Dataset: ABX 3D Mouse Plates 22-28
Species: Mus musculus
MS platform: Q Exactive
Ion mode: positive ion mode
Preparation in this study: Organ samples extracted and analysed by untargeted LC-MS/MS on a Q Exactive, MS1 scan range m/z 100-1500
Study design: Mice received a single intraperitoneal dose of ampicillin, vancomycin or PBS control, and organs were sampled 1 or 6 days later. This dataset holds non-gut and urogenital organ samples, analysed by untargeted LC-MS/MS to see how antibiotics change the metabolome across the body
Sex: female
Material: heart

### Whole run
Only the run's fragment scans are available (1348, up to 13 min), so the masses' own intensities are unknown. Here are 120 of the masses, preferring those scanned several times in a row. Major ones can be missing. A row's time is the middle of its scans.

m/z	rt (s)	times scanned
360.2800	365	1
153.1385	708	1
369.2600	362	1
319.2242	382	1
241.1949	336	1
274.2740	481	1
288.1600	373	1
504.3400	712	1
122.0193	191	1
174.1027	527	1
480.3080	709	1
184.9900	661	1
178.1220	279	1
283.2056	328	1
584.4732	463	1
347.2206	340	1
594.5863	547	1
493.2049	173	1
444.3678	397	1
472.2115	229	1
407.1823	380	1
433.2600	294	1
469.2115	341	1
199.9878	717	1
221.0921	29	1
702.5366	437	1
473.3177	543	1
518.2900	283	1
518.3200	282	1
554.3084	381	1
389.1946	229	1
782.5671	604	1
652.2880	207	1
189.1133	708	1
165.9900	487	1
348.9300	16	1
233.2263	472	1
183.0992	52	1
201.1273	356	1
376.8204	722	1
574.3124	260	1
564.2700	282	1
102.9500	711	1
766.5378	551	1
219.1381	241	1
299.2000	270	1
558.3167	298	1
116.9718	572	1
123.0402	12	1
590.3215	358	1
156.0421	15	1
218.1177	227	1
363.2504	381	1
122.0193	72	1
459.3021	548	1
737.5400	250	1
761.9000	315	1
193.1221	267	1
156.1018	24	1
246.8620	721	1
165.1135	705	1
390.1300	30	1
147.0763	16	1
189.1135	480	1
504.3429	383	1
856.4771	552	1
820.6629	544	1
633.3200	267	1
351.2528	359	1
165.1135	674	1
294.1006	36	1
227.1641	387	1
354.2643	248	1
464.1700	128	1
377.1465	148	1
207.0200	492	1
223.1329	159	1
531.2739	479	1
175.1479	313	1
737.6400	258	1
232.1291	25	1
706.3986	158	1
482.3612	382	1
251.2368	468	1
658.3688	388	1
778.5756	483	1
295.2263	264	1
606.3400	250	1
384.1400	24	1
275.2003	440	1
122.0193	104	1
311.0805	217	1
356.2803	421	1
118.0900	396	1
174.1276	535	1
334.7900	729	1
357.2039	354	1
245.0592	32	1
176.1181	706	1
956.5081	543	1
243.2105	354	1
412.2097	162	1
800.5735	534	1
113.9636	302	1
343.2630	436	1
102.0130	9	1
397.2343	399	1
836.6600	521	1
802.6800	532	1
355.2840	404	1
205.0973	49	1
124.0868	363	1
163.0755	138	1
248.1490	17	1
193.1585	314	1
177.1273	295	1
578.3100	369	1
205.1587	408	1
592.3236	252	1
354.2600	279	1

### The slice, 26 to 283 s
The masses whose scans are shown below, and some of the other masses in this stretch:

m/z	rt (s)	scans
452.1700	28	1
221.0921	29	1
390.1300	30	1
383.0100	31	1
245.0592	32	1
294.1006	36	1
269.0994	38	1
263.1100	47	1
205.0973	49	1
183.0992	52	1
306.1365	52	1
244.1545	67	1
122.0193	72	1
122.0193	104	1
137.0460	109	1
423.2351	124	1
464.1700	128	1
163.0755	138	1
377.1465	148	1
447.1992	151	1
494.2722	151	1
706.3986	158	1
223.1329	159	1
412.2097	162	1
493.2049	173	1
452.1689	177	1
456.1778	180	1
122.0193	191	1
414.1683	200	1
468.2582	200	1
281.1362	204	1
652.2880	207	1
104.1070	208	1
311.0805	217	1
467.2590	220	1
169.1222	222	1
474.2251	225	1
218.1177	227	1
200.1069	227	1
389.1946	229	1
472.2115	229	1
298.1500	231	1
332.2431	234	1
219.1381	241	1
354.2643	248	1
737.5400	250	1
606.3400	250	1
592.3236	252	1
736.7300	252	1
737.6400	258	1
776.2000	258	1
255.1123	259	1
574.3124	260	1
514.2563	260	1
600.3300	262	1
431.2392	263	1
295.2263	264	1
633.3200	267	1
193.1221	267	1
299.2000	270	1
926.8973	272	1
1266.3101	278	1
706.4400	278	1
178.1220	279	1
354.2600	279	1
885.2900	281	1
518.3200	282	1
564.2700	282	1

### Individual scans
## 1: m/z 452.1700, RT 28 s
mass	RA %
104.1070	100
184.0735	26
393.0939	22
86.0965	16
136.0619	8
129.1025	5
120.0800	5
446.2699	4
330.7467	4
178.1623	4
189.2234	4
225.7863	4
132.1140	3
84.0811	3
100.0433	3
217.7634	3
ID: Low-mass fragments fit 136.0619 C5H6N5+, 104.1070 C5H14NO+, 86.0965 C5H12N+. Commonly read as 104.1070 (choline), though other structures fit. Formula: undetermined. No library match.

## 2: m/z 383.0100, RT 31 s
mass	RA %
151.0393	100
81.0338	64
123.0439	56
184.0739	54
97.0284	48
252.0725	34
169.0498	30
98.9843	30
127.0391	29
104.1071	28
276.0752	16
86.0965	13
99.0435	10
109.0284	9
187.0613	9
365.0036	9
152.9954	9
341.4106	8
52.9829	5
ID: Low-mass fragments fit 127.0391 C6H7O3+, 123.0439 C7H7O2+, 109.0284 C6H5O2+, 104.1071 C5H14NO+, 97.0284 C5H5O2+, 86.0965 C5H12N+, 81.0338 C5H5O+. Commonly read as 104.1071 (choline), though other structures fit. Formula: undetermined. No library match.

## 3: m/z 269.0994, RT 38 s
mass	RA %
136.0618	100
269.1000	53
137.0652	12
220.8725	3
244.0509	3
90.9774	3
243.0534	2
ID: Tentative composition C11H18NaO6+. Another ion of the same compound would help confirm this. Much of the strong signal is not assigned to this ion.

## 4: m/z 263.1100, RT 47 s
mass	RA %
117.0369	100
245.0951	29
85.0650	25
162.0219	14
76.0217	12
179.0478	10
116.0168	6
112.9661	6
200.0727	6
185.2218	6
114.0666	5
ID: Low-mass fragments fit 85.0650 C5H9O+. Ranked ion formulas (unconfirmed): C15H19O2S+ 0.10. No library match.

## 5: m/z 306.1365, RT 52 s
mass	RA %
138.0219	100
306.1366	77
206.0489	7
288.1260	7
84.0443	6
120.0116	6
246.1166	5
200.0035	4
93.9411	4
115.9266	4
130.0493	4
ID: Tentative composition C13H24NO5S+. Estimated probability 0.53.
Annotated peaks: 84.0443 C4H6NO+; 120.0116 C3H6NO2S+; 130.0493 C5H8NO3+; 138.0219 C3H8NO3S+; 206.0489 C7H12NO4S+; 246.1166 C11H20NO3S+; 288.1260 C13H22NO4S+; 306.1366 C13H24NO5S+ precursor

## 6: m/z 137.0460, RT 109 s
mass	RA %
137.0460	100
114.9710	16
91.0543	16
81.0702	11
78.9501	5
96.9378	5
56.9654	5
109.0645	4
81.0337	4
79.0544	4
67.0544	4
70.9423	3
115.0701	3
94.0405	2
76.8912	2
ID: Tentative composition C5H5N4O+. The call may need more than this one scan.

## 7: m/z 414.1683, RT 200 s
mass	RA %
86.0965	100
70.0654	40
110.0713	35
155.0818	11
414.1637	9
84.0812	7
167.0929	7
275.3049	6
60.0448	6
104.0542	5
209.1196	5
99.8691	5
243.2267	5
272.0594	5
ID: Low-mass fragments fit 167.0929 C7H11N4O+, 155.0818 C7H11N2O2+, 110.0713 C5H8N3+, 86.0965 C5H12N+, 84.0812 C5H10N+, 70.0654 C4H8N+, 60.0448 C2H6NO+. Commonly read as 110.0713 (histidine immonium), 86.0965 (leucine or isoleucine immonium), 70.0654 (proline immonium), though other structures fit. Ranked ion formulas (unconfirmed): C21H25ClN5O2+ 0.48. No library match.

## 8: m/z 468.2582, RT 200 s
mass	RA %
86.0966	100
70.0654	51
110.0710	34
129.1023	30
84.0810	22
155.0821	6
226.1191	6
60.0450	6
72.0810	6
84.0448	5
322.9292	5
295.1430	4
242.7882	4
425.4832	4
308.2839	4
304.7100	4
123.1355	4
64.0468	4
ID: Low-mass fragments fit 155.0821 C7H11N2O2+, 129.1023 C6H13N2O+, 110.0710 C5H8N3+, 86.0966 C5H12N+, 84.0810 C5H10N+, 84.0448 C4H6NO+, 72.0810 C4H10N+, 70.0654 C4H8N+, 60.0450 C2H6NO+. Commonly read as 110.0710 (histidine immonium), 86.0966 (leucine or isoleucine immonium), 84.0810 (lysine or pipecolate immonium), though other structures fit. Formula: undetermined. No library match.

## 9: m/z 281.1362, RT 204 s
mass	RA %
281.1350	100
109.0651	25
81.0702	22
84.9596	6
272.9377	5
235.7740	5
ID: Tentative composition C13H22NaO5+. Another ion of the same compound would help confirm this. Estimated probability 0.63.
Annotated peaks: 81.0702 C6H9+; 109.0651 C7H9O+; 281.1350 C13H22NaO5+ precursor

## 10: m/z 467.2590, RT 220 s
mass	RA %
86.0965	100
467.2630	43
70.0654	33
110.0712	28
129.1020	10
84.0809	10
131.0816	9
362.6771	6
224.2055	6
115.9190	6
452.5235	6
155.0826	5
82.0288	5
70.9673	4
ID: Low-mass fragments fit 131.0816 C5H11N2O2+, 110.0712 C5H8N3+, 86.0965 C5H12N+, 84.0809 C5H10N+, 70.0654 C4H8N+. Commonly read as 110.0712 (histidine immonium), 86.0965 (leucine or isoleucine immonium), 70.0654 (proline immonium), though other structures fit. Ranked ion formulas (unconfirmed): C21H35N6O6+ 0.31. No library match.

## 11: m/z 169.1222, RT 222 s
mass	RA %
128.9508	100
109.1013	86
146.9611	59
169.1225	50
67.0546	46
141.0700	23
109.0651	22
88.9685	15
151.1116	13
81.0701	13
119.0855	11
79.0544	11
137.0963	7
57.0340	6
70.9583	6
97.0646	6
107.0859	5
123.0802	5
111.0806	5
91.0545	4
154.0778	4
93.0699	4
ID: The ion is C10H17O2+. Estimated probability 0.99.
Annotated peaks: 57.0340 C3H5O+; 67.0546 C5H7+; 79.0544 C6H7+; 81.0701 C6H9+; 91.0545 C7H7+; 93.0699 C7H9+; 97.0646 C6H9O+; 107.0859 C8H11+; 109.0651 C7H9O+; 109.1013 C8H13+; 111.0806 C7H11O+; 119.0855 C9H11+; 123.0802 C8H11O+; 137.0963 C9H13O+; 151.1116 C10H15O+; 169.1225 C10H17O2+ precursor

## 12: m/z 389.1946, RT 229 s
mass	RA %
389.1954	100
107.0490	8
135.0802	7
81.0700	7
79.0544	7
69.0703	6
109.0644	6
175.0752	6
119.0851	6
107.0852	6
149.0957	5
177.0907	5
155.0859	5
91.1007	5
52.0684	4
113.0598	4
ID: Tentative composition C22H29O6+. This scan alone may not settle the call. Estimated probability 0.87.
Annotated peaks: 69.0703 C5H9+; 79.0544 C6H7+; 81.0700 C6H9+; 107.0490 C7H7O+; 107.0852 C8H11+; 109.0644 C7H9O+; 113.0598 C6H9O2+; 119.0851 C9H11+; 135.0802 C9H11O+; 149.0957 C10H13O+; 155.0859 C12H11+; 175.0752 C11H11O2+; 177.0907 C11H13O2+; 389.1954 C22H29O6+ precursor

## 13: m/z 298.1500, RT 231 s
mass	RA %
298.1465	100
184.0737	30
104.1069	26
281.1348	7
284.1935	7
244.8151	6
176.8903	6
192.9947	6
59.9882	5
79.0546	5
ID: Low-mass fragments fit 104.1069 C5H14NO+, 79.0546 C6H7+. Commonly read as 104.1069 (choline), though other structures fit. Formula: undetermined. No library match.

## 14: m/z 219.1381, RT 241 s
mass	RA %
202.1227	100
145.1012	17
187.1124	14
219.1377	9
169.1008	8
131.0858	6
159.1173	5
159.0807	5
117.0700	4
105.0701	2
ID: Tentative composition C14H19O2+. Much of the strong signal is not assigned to this ion.

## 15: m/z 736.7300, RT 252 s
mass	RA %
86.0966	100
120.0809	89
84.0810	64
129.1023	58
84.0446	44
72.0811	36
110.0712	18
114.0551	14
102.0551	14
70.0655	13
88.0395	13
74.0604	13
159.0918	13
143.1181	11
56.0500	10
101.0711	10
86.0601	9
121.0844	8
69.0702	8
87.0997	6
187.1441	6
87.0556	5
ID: Low-mass fragments fit 159.0918 C10H11N2+, 143.1181 C7H15N2O+, 129.1023 C6H13N2O+, 120.0809 C8H10N+, 114.0551 C5H8NO2+, 110.0712 C5H8N3+, 102.0551 C4H8NO2+, 101.0711 C4H9N2O+, 88.0395 C3H6NO2+, 87.0556 C3H7N2O+, 86.0966 C5H12N+, 86.0601 C4H8NO+, 84.0810 C5H10N+, 84.0446 C4H6NO+, 74.0604 C3H8NO+, 72.0811 C4H10N+, 70.0655 C4H8N+, 69.0702 C5H9+, 56.0500 C3H6N+. Commonly read as 120.0809 (phenylalanine immonium), 110.0712 (histidine immonium), 84.0810 (lysine or pipecolate immonium), though other structures fit. Ranked ion formulas (unconfirmed): C51H94NO+ 0.21. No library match.

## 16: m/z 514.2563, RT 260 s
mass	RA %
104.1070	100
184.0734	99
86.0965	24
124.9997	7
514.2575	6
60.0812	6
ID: Best formula C25H40NO8P as [M+H]+; not identified further.
Annotated peaks: 60.0812 C3H10N+; 86.0965 C5H12N+; 104.1070 C5H14NO+; 124.9997 C2H6O4P+; 184.0734 C5H15NO4P+; 514.2575 C25H41NO8P+ precursor

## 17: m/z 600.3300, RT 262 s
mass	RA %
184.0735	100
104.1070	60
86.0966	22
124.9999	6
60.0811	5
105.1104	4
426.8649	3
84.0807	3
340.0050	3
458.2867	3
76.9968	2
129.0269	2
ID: C30H51NO9P+; most likely C30H50NO9P as [M+H]+. No structure assigned. Estimated probability 0.72. Class: Glycerophospholipids.
Annotated peaks: 60.0811 C3H10N+; 86.0966 C5H12N+; 104.1070 C5H14NO+; 124.9999 C2H6O4P+; 184.0735 C5H15NO4P+

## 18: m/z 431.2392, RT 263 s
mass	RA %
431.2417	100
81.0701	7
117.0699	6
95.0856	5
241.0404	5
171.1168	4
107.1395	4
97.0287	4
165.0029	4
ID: Tentative composition C23H36NaO6+. This scan alone may not settle the call. Estimated probability 0.78.
Annotated peaks: 81.0701 C6H9+; 95.0856 C7H11+; 97.0287 C5H5O2+; 117.0699 C9H9+; 171.1168 C13H15+; 431.2417 C23H36NaO6+ precursor

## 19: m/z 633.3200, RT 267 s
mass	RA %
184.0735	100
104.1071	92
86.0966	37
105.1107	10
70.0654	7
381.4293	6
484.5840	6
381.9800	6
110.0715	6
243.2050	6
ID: Low-mass fragments fit 110.0715 C5H8N3+, 104.1071 C5H14NO+, 86.0966 C5H12N+, 70.0654 C4H8N+. Commonly read as 104.1071 (choline), though other structures fit. Formula: undetermined. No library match.

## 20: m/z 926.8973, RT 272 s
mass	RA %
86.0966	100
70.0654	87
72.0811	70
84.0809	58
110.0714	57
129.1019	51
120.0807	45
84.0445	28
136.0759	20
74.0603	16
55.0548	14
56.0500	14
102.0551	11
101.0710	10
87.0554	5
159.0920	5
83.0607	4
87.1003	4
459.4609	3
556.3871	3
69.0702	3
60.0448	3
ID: Low-mass fragments fit 136.0759 C8H10NO+, 120.0807 C8H10N+, 110.0714 C5H8N3+, 102.0551 C4H8NO2+, 101.0710 C4H9N2O+, 86.0966 C5H12N+, 84.0809 C5H10N+, 84.0445 C4H6NO+, 74.0603 C3H8NO+, 72.0811 C4H10N+, 70.0654 C4H8N+, 56.0500 C3H6N+, 55.0548 C4H7+. Commonly read as 136.0759 (tyrosine immonium), 120.0807 (phenylalanine immonium), 110.0714 (histidine immonium), though other structures fit. Formula: undetermined. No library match.

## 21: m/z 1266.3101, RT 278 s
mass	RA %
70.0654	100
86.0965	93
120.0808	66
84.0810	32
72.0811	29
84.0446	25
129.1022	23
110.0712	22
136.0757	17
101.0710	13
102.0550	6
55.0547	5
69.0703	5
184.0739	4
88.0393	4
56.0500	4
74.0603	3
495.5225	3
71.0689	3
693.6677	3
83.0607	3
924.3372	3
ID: Low-mass fragments fit 136.0757 C8H10NO+, 129.1022 C6H13N2O+, 120.0808 C8H10N+, 110.0712 C5H8N3+, 102.0550 C4H8NO2+, 101.0710 C4H9N2O+, 86.0965 C5H12N+, 84.0810 C5H10N+, 84.0446 C4H6NO+, 72.0811 C4H10N+, 70.0654 C4H8N+, 69.0703 C5H9+, 55.0547 C4H7+. Commonly read as 136.0757 (tyrosine immonium), 120.0808 (phenylalanine immonium), 110.0712 (histidine immonium), though other structures fit. Formula: undetermined. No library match.

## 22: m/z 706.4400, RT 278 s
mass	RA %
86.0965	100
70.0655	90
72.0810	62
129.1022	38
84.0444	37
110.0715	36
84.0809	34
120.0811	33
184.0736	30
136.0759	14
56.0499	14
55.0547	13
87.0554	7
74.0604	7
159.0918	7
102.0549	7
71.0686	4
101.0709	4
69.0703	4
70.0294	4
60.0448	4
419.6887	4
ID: Low-mass fragments fit 159.0918 C10H11N2+, 136.0759 C8H10NO+, 129.1022 C6H13N2O+, 120.0811 C8H10N+, 110.0715 C5H8N3+, 102.0549 C4H8NO2+, 87.0554 C3H7N2O+, 86.0965 C5H12N+, 84.0809 C5H10N+, 84.0444 C4H6NO+, 74.0604 C3H8NO+, 72.0810 C4H10N+, 70.0655 C4H8N+, 56.0499 C3H6N+, 55.0547 C4H7+. Commonly read as 120.0811 (phenylalanine immonium), 110.0715 (histidine immonium), 84.0809 (lysine or pipecolate immonium), though other structures fit. Formula: undetermined. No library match.

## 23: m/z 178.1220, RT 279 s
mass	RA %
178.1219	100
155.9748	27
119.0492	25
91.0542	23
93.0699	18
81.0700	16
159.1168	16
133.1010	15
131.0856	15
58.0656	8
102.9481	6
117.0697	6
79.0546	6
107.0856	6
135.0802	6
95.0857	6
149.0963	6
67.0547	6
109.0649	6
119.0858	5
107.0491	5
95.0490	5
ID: Tentative composition C11H16NO+. Estimated probability 0.54.
Annotated peaks: 58.0656 C3H8N+; 67.0547 C5H7+; 79.0546 C6H7+; 81.0700 C6H9+; 91.0542 C7H7+; 93.0699 C7H9+; 95.0490 C6H7O+; 95.0857 C7H11+; 107.0491 C7H7O+; 107.0856 C8H11+; 109.0649 C7H9O+; 117.0697 C9H9+; 119.0492 C8H7O+; 119.0858 C9H11+; 131.0856 C10H11+; 133.1010 C10H13+; 135.0802 C9H11O+; 149.0963 C10H13O+; 178.1219 C11H16NO+ precursor

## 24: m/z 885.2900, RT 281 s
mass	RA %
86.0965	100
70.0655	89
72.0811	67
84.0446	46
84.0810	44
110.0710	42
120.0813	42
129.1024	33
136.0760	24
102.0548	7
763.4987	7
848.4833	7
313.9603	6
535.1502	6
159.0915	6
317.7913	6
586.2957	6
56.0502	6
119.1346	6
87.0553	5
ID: Low-mass fragments fit 159.0915 C10H11N2+, 136.0760 C8H10NO+, 129.1024 C6H13N2O+, 120.0813 C8H10N+, 110.0710 C5H8N3+, 102.0548 C4H8NO2+, 87.0553 C3H7N2O+, 86.0965 C5H12N+, 84.0810 C5H10N+, 84.0446 C4H6NO+, 72.0811 C4H10N+, 70.0655 C4H8N+, 56.0502 C3H6N+. Commonly read as 136.0760 (tyrosine immonium), 120.0813 (phenylalanine immonium), 110.0710 (histidine immonium), though other structures fit. Formula: undetermined. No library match.

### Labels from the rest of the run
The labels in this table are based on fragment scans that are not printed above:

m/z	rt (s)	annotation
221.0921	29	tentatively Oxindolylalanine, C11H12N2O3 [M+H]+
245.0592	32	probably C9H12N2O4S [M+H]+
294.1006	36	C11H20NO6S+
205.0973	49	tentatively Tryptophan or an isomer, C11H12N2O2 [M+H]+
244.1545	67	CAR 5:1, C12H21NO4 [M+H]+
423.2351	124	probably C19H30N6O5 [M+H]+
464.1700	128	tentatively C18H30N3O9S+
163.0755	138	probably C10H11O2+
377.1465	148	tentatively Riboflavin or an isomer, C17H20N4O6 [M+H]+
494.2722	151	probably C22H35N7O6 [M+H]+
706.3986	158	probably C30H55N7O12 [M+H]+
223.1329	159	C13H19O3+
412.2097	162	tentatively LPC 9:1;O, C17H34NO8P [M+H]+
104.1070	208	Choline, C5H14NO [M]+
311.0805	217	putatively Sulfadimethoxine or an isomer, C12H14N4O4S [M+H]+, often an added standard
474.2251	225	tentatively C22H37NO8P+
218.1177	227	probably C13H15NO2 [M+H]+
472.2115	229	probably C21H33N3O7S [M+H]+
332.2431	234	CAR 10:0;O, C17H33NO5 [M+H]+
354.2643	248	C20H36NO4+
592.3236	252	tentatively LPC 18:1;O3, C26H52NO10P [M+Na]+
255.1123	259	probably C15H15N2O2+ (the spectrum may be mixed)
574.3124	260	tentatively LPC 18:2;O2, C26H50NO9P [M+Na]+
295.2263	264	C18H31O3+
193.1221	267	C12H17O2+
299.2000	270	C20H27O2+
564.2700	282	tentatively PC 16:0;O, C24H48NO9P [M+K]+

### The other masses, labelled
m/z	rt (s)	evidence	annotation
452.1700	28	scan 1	not assigned
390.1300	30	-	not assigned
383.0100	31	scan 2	not assigned
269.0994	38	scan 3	tentatively C11H18NaO6+ (the spectrum may be mixed)
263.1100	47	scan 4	not assigned
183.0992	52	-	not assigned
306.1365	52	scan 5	tentatively C13H24NO5S+
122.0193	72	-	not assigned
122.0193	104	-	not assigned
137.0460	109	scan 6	tentatively C5H5N4O+
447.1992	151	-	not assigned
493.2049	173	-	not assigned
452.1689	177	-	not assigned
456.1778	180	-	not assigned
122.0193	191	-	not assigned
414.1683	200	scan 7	not assigned
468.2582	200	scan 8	not assigned
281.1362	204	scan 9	tentatively C13H22NaO5+
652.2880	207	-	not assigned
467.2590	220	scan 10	not assigned
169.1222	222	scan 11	C10H17O2+
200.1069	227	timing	probably [M+H-H2O]+ of the molecule that gives 218.1177 (C13H15NO2)
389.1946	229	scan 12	tentatively C22H29O6+
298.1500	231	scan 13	not assigned
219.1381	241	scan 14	tentatively C14H19O2+ (the spectrum may be mixed)
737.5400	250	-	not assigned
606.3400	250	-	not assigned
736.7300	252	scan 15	not assigned
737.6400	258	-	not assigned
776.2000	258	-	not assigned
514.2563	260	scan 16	probably C25H40NO8P [M+H]+
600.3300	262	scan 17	probably C30H50NO9P [M+H]+
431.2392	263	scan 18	tentatively C23H36NaO6+
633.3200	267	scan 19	not assigned
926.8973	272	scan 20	not assigned
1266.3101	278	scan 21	not assigned
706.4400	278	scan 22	not assigned
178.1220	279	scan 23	tentatively C11H16NO+
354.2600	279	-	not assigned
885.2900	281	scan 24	not assigned
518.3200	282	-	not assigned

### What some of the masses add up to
- At 227 s, 2 masses probably come from one molecule, C13H15NO2: 218.1177 [M+H]+ and 200.1069 [M+H-H2O]+.